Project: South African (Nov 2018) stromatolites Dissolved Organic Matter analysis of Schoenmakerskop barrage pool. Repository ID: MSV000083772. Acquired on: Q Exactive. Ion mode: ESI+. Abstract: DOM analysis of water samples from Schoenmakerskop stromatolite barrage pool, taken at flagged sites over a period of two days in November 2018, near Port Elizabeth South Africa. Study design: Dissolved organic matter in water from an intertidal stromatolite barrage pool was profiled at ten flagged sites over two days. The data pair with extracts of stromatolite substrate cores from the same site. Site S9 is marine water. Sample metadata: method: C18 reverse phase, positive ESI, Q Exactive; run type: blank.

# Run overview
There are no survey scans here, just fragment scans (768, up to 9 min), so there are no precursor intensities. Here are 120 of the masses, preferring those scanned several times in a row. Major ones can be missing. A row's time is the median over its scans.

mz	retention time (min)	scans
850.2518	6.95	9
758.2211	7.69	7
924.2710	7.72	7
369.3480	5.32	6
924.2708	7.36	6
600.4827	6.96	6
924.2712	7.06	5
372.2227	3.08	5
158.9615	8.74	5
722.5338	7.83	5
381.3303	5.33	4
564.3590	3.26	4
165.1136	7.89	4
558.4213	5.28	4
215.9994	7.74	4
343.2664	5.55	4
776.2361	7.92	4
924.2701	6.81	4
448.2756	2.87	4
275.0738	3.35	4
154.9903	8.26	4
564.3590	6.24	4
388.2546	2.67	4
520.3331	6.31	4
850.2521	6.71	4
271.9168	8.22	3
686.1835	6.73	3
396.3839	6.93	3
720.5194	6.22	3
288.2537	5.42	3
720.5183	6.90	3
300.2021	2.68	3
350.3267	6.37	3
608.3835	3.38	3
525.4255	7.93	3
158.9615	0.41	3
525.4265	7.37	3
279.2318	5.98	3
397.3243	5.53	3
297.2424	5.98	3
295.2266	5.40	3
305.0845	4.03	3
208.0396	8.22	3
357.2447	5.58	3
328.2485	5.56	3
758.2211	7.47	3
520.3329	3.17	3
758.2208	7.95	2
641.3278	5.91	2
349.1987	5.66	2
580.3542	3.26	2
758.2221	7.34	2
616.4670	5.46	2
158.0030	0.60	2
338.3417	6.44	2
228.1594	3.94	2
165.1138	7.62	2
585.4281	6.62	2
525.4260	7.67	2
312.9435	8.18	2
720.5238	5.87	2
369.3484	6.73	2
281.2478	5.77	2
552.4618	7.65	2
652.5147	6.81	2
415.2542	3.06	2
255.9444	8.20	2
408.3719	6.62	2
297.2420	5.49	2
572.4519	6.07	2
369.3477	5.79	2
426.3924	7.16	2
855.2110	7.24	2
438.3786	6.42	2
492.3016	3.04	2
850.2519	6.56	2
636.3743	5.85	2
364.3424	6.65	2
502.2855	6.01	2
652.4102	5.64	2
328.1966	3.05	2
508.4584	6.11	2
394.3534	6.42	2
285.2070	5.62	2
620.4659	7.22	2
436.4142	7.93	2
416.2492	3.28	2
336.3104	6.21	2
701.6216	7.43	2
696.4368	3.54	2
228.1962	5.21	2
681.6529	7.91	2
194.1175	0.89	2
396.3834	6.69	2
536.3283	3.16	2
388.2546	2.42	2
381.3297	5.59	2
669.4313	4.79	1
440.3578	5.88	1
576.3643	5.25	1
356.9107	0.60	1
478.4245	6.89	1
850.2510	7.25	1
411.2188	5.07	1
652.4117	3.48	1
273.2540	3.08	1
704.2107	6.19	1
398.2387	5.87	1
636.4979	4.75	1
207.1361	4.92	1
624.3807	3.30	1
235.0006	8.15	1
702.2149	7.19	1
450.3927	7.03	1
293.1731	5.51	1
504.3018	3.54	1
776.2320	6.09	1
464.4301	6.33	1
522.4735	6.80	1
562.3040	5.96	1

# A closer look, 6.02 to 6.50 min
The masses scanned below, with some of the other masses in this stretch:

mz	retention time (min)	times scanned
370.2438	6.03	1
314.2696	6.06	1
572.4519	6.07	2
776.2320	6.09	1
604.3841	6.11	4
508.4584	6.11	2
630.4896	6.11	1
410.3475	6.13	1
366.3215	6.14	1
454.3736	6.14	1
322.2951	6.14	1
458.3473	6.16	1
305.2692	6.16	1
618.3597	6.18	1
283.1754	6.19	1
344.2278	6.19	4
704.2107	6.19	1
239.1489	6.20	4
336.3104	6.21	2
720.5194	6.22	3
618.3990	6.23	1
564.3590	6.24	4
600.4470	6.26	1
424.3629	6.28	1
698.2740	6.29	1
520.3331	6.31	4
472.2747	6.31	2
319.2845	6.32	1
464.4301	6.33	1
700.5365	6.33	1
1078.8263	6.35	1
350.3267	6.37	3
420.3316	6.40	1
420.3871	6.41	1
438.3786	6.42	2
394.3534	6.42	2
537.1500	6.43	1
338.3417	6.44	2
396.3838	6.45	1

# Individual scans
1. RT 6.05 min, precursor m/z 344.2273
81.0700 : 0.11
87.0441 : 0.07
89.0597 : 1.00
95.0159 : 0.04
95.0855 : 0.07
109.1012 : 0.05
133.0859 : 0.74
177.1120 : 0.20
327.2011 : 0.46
Likely heptaethylene glycol, OCCOCCOCCOCCOCCOCCOCCO (C14H30O8, [M+NH4]+). (p = 0.76). Likely class: Organooxygen compounds.
Ranked candidates for C14H30O8 [M+NH4]+:
- heptaethylene glycol, OCCOCCOCCOCCOCCOCCOCCO (0.76)
- not listed (0.24)
Assigned peaks:
- m/z 327.2011 C14H31O8+ (loss of NH3)
- m/z 177.1120 C8H17O4+ (*CCOCCOCCOCCO)
- m/z 109.1012 C8H13+
- m/z 95.0855 C7H11+
- m/z 89.0597 C4H9O2+ (*CCOCCO)
- m/z 87.0441 C4H7O2+
- m/z 81.0700 C6H9+

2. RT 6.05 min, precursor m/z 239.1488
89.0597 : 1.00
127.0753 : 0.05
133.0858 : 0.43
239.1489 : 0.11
Likely pentaethylene glycol, OCCOCCOCCOCCOCCO (C10H22O6, [M+H]+). (p = 0.89). Likely class: Organooxygen compounds.
Ranked candidates for C10H22O6 [M+H]+:
- pentaethylene glycol, OCCOCCOCCOCCOCCO (0.89)
- not listed (0.11)
Assigned peaks:
- m/z 239.1489 C10H23O6+ precursor
- m/z 127.0753 C7H11O2+
- m/z 89.0597 C4H9O2+ (*CCOCCO)

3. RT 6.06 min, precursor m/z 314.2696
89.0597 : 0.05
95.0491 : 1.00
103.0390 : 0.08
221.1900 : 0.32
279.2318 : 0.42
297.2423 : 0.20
Ion formula C18H36NO3+; adduct and structure open. (p = 1.00).
Assigned peaks:
- m/z 297.2423 C18H33O3+ (loss of NH3)
- m/z 279.2318 C18H31O2+ (loss of H2O + NH3)
- m/z 221.1900 C15H25O+
- m/z 103.0390 C4H7O3+
- m/z 95.0491 C6H7O+

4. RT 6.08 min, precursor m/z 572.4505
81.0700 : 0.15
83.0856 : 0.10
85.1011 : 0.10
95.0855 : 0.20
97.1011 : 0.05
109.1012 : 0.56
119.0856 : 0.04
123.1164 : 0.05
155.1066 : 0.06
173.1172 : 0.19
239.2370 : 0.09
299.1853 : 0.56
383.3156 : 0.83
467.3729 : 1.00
Ion formula probably C32H62NO7+.
Assigned peaks:
- m/z 467.3729 C28H51O5+
- m/z 383.3156 C23H43O4+
- m/z 299.1853 C16H27O5+
- m/z 239.2370 C16H31O+
- m/z 173.1172 C9H17O3+
- m/z 155.1066 C9H15O2+
- m/z 123.1164 C9H15+
- m/z 119.0856 C9H11+
- m/z 109.1012 C8H13+
- m/z 97.1011 C7H13+
- m/z 95.0855 C7H11+
- m/z 85.1011 C6H13+
- m/z 83.0856 C6H11+
- m/z 81.0700 C6H9+

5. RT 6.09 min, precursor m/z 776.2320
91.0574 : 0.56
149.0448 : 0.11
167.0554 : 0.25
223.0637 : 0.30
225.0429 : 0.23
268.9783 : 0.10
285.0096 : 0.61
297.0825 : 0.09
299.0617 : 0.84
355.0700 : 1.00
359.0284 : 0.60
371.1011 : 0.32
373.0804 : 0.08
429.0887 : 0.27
Likely siloxane background ion. (p = 0.95)

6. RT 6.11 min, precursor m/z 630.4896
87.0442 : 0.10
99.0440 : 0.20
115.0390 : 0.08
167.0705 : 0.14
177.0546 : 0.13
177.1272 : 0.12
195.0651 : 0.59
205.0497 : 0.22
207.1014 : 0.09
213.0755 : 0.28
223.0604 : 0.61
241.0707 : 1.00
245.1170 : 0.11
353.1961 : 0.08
Fragments with one fitting formula: 115.0390 C5H7O3+, 87.0442 C4H7O2+.

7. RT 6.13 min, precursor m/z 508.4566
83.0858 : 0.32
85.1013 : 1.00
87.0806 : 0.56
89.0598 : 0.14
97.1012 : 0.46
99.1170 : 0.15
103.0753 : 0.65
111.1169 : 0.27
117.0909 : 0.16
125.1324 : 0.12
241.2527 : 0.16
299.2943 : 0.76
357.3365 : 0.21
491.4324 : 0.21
Ion C28H62NO6+, likely [M+NH4]+ of C28H58O6; structure open. (p = 0.93). Likely class: Organooxygen compounds.
Assigned peaks:
- m/z 491.4324 C28H59O6+ (loss of NH3)
- m/z 241.2527 C16H33O+
- m/z 125.1324 C9H17+
- m/z 117.0909 C6H13O2+
- m/z 111.1169 C8H15+
- m/z 103.0753 C5H11O2+
- m/z 99.1170 C7H15+
- m/z 97.1012 C7H13+
- m/z 87.0806 C5H11O+
- m/z 85.1013 C6H13+
- m/z 83.0858 C6H11+

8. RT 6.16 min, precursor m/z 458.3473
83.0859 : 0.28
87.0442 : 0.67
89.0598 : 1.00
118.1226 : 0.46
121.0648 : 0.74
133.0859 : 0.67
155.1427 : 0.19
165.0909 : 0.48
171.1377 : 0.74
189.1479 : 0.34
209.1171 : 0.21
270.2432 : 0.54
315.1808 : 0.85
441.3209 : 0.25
Ion formula probably C25H48NO6+. (p = 0.86). Likely class: Phenol ethers.
Assigned peaks:
- m/z 441.3209 C25H45O6+ (loss of NH3)
- m/z 315.1808 C16H27O6+
- m/z 270.2432 C16H32NO2+
- m/z 209.1171 C12H17O3+
- m/z 189.1479 C10H21O3+
- m/z 171.1377 C10H19O2+
- m/z 165.0909 C10H13O2+
- m/z 155.1427 C10H19O+
- m/z 121.0648 C8H9O+
- m/z 87.0442 C4H7O2+
- m/z 83.0859 C6H11+

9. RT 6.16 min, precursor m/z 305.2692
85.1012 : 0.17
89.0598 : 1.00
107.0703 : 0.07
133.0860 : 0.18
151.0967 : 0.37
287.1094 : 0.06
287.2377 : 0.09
[M+H]+ of C17H36O4; probably 2-[2-(2-undecoxyethoxy)ethoxy]ethanol, CCCCCCCCCCCOCCOCCOCCO or a near isomer. (p = 0.71). Likely class: Organooxygen compounds.
Assigned peaks:
- m/z 151.0967 C6H15O4+
- m/z 107.0703 C4H11O3+
- m/z 85.1012 C6H13+

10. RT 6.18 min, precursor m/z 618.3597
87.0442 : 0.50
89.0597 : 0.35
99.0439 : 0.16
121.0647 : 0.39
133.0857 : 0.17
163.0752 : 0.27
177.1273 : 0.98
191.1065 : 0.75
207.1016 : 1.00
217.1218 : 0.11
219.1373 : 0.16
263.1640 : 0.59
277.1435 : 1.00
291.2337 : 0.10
Ranked ion formulas (unconfirmed): C27H57NO12P+ 0.21. Fragments with one fitting formula: 89.0597 C4H9O2+, 87.0442 C4H7O2+.

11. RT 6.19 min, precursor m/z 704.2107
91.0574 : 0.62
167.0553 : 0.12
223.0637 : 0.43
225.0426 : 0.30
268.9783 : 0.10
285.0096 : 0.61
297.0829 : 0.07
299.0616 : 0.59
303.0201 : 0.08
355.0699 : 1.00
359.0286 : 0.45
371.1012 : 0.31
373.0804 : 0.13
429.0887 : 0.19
Likely siloxane background ion. (p = 0.95)

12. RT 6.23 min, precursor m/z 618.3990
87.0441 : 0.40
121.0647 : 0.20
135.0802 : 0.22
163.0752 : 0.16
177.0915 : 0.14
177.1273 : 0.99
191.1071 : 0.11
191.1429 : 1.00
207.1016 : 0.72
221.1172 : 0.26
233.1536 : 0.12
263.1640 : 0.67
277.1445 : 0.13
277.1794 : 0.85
Tentatively Cc1cc(CCC(=O)OCCOCCCOCCOC(=O)CCc2cc(C)c(O)c(C(C)(C)C)c2)cc(C(C)(C)C)c1O or a related isomer (C35H52O8, [M+NH4]+). (p = 0.52). Likely class: Benzene and substituted derivatives. This scan alone may not settle the call.
Assigned peaks:
- m/z 277.1794 C17H25O3+
- m/z 277.1445 C16H21O4+
- m/z 263.1640 C16H23O3+
- m/z 233.1536 C15H21O2+
- m/z 221.1172 C13H17O3+
- m/z 207.1016 C12H15O3+
- m/z 191.1429 C13H19O+
- m/z 191.1071 C12H15O2+
- m/z 177.1273 C12H17O+
- m/z 177.0915 C11H13O2+
- m/z 163.0752 C10H11O2+
- m/z 135.0802 C9H11O+
- m/z 121.0647 C8H9O+
- m/z 87.0441 C4H7O2+

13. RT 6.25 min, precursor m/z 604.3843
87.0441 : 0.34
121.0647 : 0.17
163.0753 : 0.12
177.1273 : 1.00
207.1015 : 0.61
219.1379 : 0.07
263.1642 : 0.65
Likely Cc1cc(CCC(=O)OCCOCCOCCOC(=O)CCc2cc(C)c(O)c(C(C)(C)C)c2)cc(C(C)(C)C)c1O (C34H50O8, [M+NH4]+). (p = 0.85). Likely class: Benzene and substituted derivatives.
Ranked candidates for C34H50O8 [M+NH4]+:
- Cc1cc(CCC(=O)OCCOCCOCCOC(=O)CCc2cc(C)c(O)c(C(C)(C)C)c2)cc(C(C)(C)C)c1O (0.85)
- not listed (0.15)
Assigned peaks:
- m/z 263.1642 C16H23O3+ (*CCOC(=O)CCc1cc(C)c(O)c(C(C)(C)C)c1)
- m/z 219.1379 C14H19O2+ (*C(=O)CCc1cc(C)c(O)c(C(C)(C)C)c1)
- m/z 207.1015 C12H15O3+
- m/z 177.1273 C12H17O+ (*Cc1cc(C)c(O)c(C(C)(C)C)c1)
- m/z 163.0753 C10H11O2+
- m/z 121.0647 C8H9O+
- m/z 87.0441 C4H7O2+

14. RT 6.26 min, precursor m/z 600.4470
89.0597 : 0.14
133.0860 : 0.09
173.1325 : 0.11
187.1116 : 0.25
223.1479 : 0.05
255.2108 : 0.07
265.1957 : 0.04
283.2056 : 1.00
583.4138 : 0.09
Ion formula probably C33H62NO8+. (p = 0.79).
Assigned peaks:
- m/z 283.2056 C20H27O+
- m/z 265.1957 C20H25+
- m/z 255.2108 C19H27+
- m/z 223.1479 C17H19+
- m/z 187.1116 C13H15O+
- m/z 173.1325 C13H17+

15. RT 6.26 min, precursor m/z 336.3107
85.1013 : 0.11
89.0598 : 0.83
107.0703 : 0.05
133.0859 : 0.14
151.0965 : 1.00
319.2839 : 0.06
[M+NH4]+ of C18H38O4; probably Triethylene Glycol Monododecyl Ether, CCCCCCCCCCCCOCCOCCOCCO or a near isomer. (p = 0.72). Likely class: Organooxygen compounds.
Assigned peaks:
- m/z 319.2839 C18H39O4+ (loss of NH3)
- m/z 151.0965 C6H15O4+
- m/z 107.0703 C4H11O3+
- m/z 85.1013 C6H13+

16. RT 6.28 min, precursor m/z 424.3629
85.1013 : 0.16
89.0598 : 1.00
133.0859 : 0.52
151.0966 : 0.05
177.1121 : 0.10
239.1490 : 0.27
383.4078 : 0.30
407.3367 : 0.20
[M+NH4]+ of C22H46O6; probably Laureth-5, CCCCCCCCCCCCOCCOCCOCCOCCOCCO or a near isomer. (p = 0.81). Likely class: Organooxygen compounds.
Assigned peaks:
- m/z 407.3367 C22H47O6+ (loss of NH3)
- m/z 239.1490 C10H23O6+
- m/z 151.0966 C6H15O4+
- m/z 85.1013 C6H13+

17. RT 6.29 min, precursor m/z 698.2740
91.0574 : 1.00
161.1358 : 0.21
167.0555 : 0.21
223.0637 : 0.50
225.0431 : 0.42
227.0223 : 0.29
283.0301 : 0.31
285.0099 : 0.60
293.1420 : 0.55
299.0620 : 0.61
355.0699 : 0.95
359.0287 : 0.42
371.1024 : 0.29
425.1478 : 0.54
Likely siloxane background ion. (p = 0.95)

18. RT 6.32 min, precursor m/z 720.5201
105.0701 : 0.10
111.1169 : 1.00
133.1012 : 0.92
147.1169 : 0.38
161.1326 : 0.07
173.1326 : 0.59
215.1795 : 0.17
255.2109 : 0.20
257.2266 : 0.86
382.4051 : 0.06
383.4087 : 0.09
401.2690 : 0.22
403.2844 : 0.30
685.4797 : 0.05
Ion C45H70NO6+, likely [M+NH4]+ of C45H66O6; structure open. This scan alone may not settle the call. (p = 0.74).
Assigned peaks:
- m/z 685.4797 C45H65O5+ (loss of H2O + NH3)
- m/z 403.2844 C25H39O4+
- m/z 401.2690 C25H37O4+
- m/z 382.4051 C25H52NO+
- m/z 257.2266 C19H29+
- m/z 255.2109 C19H27+
- m/z 215.1795 C16H23+
- m/z 173.1326 C13H17+
- m/z 161.1326 C12H17+
- m/z 147.1169 C11H15+
- m/z 111.1169 C8H15+
- m/z 105.0701 C8H9+

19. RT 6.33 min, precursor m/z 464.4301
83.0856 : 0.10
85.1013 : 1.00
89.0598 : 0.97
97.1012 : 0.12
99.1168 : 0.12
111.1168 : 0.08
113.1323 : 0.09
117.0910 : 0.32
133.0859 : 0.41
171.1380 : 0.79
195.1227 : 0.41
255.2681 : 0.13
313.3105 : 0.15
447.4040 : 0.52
Ion C26H58NO5+, likely [M+NH4]+ of C26H54O5; structure open. (p = 0.93). Likely class: Organooxygen compounds.
Ranked candidates for C26H54O5 [M+NH4]+:
- CCCCCCCCCCCCCCOCC(C)OCC(C)OCC(C)OCC(C)O (in silico) (0.19)
- not listed (0.81)
Assigned peaks:
- m/z 447.4040 C26H55O5+ (loss of NH3)
- m/z 255.2681 C17H35O+
- m/z 195.1227 C8H19O5+
- m/z 171.1380 C10H19O2+
- m/z 117.0910 C6H13O2+
- m/z 113.1323 C8H17+
- m/z 111.1168 C8H15+
- m/z 99.1168 C7H15+
- m/z 97.1012 C7H13+
- m/z 85.1013 C6H13+
- m/z 83.0856 C6H11+

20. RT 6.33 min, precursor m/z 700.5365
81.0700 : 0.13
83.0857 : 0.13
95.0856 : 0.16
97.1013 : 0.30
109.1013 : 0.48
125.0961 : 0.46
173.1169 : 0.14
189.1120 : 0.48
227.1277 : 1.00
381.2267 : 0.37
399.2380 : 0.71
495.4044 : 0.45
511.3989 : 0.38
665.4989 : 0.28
Ion formula probably C39H74NO9+.
Assigned peaks:
- m/z 665.4989 C39H69O8+ (loss of H2O + NH3)
- m/z 511.3989 C30H55O6+
- m/z 495.4044 C30H55O5+
- m/z 399.2380 C21H35O7+
- m/z 381.2267 C21H33O6+
- m/z 227.1277 C12H19O4+
- m/z 189.1120 C9H17O4+
- m/z 173.1169 C9H17O3+
- m/z 125.0961 C8H13O+
- m/z 109.1013 C8H13+
- m/z 97.1013 C7H13+
- m/z 95.0856 C7H11+
- m/z 83.0857 C6H11+
- m/z 81.0700 C6H9+

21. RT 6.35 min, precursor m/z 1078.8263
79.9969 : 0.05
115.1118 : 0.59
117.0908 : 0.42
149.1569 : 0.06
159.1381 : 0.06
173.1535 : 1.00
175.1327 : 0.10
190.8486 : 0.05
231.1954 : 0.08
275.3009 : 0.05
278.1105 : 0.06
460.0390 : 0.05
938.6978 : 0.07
Fragments with one fitting formula: 159.1381 C9H19O2+, 115.1118 C7H15O+.

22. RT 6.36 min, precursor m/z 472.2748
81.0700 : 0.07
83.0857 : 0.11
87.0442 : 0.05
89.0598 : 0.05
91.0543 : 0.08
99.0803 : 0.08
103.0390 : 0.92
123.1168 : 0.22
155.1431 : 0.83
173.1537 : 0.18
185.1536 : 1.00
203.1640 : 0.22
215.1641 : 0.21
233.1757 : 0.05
Ion C20H42NO11+, likely [M+NH4]+ of C20H38O11; structure open. (p = 0.86).
Assigned peaks:
- m/z 233.1757 C12H25O4+
- m/z 215.1641 C12H23O3+
- m/z 203.1640 C11H23O3+
- m/z 185.1536 C11H21O2+
- m/z 173.1537 C10H21O2+
- m/z 155.1431 C10H19O+
- m/z 123.1168 C9H15+
- m/z 103.0390 C4H7O3+
- m/z 99.0803 C6H11O+
- m/z 91.0543 C7H7+
- m/z 89.0598 C4H9O2+
- m/z 87.0442 C4H7O2+
- m/z 83.0857 C6H11+
- m/z 81.0700 C6H9+

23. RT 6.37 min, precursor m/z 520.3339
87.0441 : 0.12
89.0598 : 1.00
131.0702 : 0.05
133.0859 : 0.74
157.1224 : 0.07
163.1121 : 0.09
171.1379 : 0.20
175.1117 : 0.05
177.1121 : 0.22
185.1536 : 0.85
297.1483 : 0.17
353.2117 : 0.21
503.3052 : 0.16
Likely undecaethylene glycol, OCCOCCOCCOCCOCCOCCOCCOCCOCCOCCOCCO (C22H46O12, [M+NH4]+). (p = 0.76). Likely class: Organooxygen compounds.
Ranked candidates for C22H46O12 [M+NH4]+:
- undecaethylene glycol, OCCOCCOCCOCCOCCOCCOCCOCCOCCOCCOCCO (0.76)
- not listed (0.24)
Assigned peaks:
- m/z 503.3052 C22H47O12+ (loss of NH3)
- m/z 185.1536 C11H21O2+
- m/z 177.1121 C8H17O4+ (*CCOCCOCCOCCO)
- m/z 175.1117 C12H15O+
- m/z 171.1379 C10H19O2+
- m/z 163.1121 C11H15O+
- m/z 157.1224 C9H17O2+
- m/z 131.0702 C6H11O3+
- m/z 89.0598 C4H9O2+ (*CCOCCO)
- m/z 87.0441 C4H7O2+

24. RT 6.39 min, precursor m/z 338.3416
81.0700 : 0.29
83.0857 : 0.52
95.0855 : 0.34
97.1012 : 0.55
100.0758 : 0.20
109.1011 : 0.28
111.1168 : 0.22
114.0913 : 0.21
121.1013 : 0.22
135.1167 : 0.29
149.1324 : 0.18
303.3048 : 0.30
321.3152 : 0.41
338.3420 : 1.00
Ion C22H44NO+, likely [M+H]+ of C22H43NO; structure open. (p = 0.97). Likely class: Fatty Acyls.
Assigned peaks:
- m/z 338.3420 C22H44NO+ precursor
- m/z 321.3152 C22H41O+ (loss of NH3)
- m/z 303.3048 C22H39+ (loss of H2O + NH3)
- m/z 149.1324 C11H17+
- m/z 135.1167 C10H15+
- m/z 121.1013 C9H13+
- m/z 114.0913 C6H12NO+
- m/z 111.1168 C8H15+
- m/z 109.1011 C8H13+
- m/z 100.0758 C5H10NO+
- m/z 97.1012 C7H13+
- m/z 95.0855 C7H11+
- m/z 83.0857 C6H11+
- m/z 81.0700 C6H9+

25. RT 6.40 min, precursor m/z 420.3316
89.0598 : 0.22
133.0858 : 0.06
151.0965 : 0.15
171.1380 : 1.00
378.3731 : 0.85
Fragments with one fitting formula: 171.1380 C10H19O2+, 89.0598 C4H9O2+.

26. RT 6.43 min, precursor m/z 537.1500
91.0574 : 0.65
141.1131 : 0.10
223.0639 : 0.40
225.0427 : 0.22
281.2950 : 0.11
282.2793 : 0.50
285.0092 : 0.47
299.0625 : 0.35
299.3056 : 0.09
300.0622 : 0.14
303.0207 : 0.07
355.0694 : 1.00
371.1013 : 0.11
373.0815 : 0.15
Likely siloxane background ion. (p = 0.95)

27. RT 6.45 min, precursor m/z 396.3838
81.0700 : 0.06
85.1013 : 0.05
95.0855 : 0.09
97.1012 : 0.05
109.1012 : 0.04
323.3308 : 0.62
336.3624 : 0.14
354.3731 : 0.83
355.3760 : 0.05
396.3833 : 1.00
Ion C25H50NO2+, likely [M+H]+ of C25H49NO2; structure open. (p = 0.77).
Assigned peaks:
- m/z 396.3833 C25H50NO2+ precursor
- m/z 354.3731 C23H48NO+ (loss of C2H2O)
- m/z 336.3624 C23H46N+ (loss of C2H4O2)
- m/z 323.3308 C22H43O+ (loss of C3H7NO)
- m/z 109.1012 C8H13+
- m/z 97.1012 C7H13+
- m/z 95.0855 C7H11+
- m/z 85.1013 C6H13+
- m/z 81.0700 C6H9+

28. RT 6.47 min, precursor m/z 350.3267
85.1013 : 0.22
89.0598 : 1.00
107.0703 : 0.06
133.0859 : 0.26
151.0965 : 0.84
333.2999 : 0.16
Tentatively 2-[2-(2-tridecoxyethoxy)ethoxy]ethanol, CCCCCCCCCCCCCOCCOCCOCCO or a related isomer (C19H40O4, [M+NH4]+). (p = 0.56). Likely class: Organooxygen compounds.
Assigned peaks:
- m/z 333.2999 C19H41O4+ (loss of NH3)
- m/z 151.0965 C6H15O4+
- m/z 107.0703 C4H11O3+
- m/z 85.1013 C6H13+

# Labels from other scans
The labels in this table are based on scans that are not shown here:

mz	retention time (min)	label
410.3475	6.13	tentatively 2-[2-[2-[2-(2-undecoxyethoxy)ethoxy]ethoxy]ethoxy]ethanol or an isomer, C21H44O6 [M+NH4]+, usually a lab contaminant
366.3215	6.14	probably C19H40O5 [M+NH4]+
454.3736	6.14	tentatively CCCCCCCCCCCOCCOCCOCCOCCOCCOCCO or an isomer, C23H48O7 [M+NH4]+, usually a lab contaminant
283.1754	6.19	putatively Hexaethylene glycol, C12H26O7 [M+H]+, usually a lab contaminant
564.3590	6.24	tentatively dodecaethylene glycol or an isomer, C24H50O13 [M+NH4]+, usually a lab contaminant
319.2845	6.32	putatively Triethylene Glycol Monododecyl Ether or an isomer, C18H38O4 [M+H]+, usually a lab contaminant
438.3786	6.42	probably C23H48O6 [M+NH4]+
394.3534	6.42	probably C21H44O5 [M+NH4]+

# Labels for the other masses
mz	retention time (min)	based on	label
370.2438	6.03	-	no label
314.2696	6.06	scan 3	C18H36NO3+
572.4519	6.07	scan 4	tentatively C32H62NO7+
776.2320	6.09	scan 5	probably a siloxane background ion
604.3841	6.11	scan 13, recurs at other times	likely Cc1cc(CCC(=O)OCCOCCOCCOC(=O)CCc2cc(C)c(O)c(C(C)(C)C)c2)cc(C(C)(C)C)c1O, C34H50O8 [M+NH4]+, usually a lab contaminant (perhaps background, or a peak's tail)
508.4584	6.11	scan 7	probably C28H58O6 [M+NH4]+
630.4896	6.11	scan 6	no label
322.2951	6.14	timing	probably [M+NH4]+ of the molecule that gives 305.2692 (likely 2-[2-(2-undecoxyethoxy)ethoxy]ethanol or an isomer), usually a lab contaminant
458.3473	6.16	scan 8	tentatively C25H48NO6+
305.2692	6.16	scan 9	likely 2-[2-(2-undecoxyethoxy)ethoxy]ethanol or an isomer, C17H36O4 [M+H]+, usually a lab contaminant
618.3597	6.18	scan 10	no label
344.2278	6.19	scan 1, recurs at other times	likely heptaethylene glycol, C14H30O8 [M+NH4]+, usually a lab contaminant (perhaps background, or a peak's tail)
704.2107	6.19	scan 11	probably a siloxane background ion
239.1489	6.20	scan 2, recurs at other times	likely pentaethylene glycol, C10H22O6 [M+H]+, usually a lab contaminant (perhaps background, or a peak's tail)
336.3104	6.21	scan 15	likely Triethylene Glycol Monododecyl Ether or an isomer, C18H38O4 [M+NH4]+, usually a lab contaminant
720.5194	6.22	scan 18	probably C45H66O6 [M+NH4]+
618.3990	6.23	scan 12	tentatively Cc1cc(CCC(=O)OCCOCCCOCCOC(=O)CCc2cc(C)c(O)c(C(C)(C)C)c2)cc(C(C)(C)C)c1O or an isomer, C35H52O8 [M+NH4]+, usually a lab contaminant
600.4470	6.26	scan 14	tentatively C33H62NO8+
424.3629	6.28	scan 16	likely Laureth-5 or an isomer, C22H46O6 [M+NH4]+, usually a lab contaminant
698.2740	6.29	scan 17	probably a siloxane background ion
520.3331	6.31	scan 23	likely undecaethylene glycol, C22H46O12 [M+NH4]+, usually a lab contaminant
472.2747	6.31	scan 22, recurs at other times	probably C20H38O11 [M+NH4]+ (perhaps background, or a peak's tail)
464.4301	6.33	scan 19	probably C26H54O5 [M+NH4]+
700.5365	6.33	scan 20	tentatively C39H74NO9+
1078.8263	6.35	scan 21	no label
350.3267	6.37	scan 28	tentatively 2-[2-(2-tridecoxyethoxy)ethoxy]ethanol or an isomer, C19H40O4 [M+NH4]+, usually a lab contaminant
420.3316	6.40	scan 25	no label
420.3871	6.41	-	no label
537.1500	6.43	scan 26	probably a siloxane background ion
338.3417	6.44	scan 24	probably C22H43NO [M+H]+
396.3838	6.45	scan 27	probably C25H49NO2 [M+H]+

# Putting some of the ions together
- At 6.16 min, 2 masses probably come from one molecule, likely 2-[2-(2-undecoxyethoxy)ethoxy]ethanol or an isomer (C17H36O4), usually a lab contaminant: 305.2692 [M+H]+ and 322.2951 [M+NH4]+.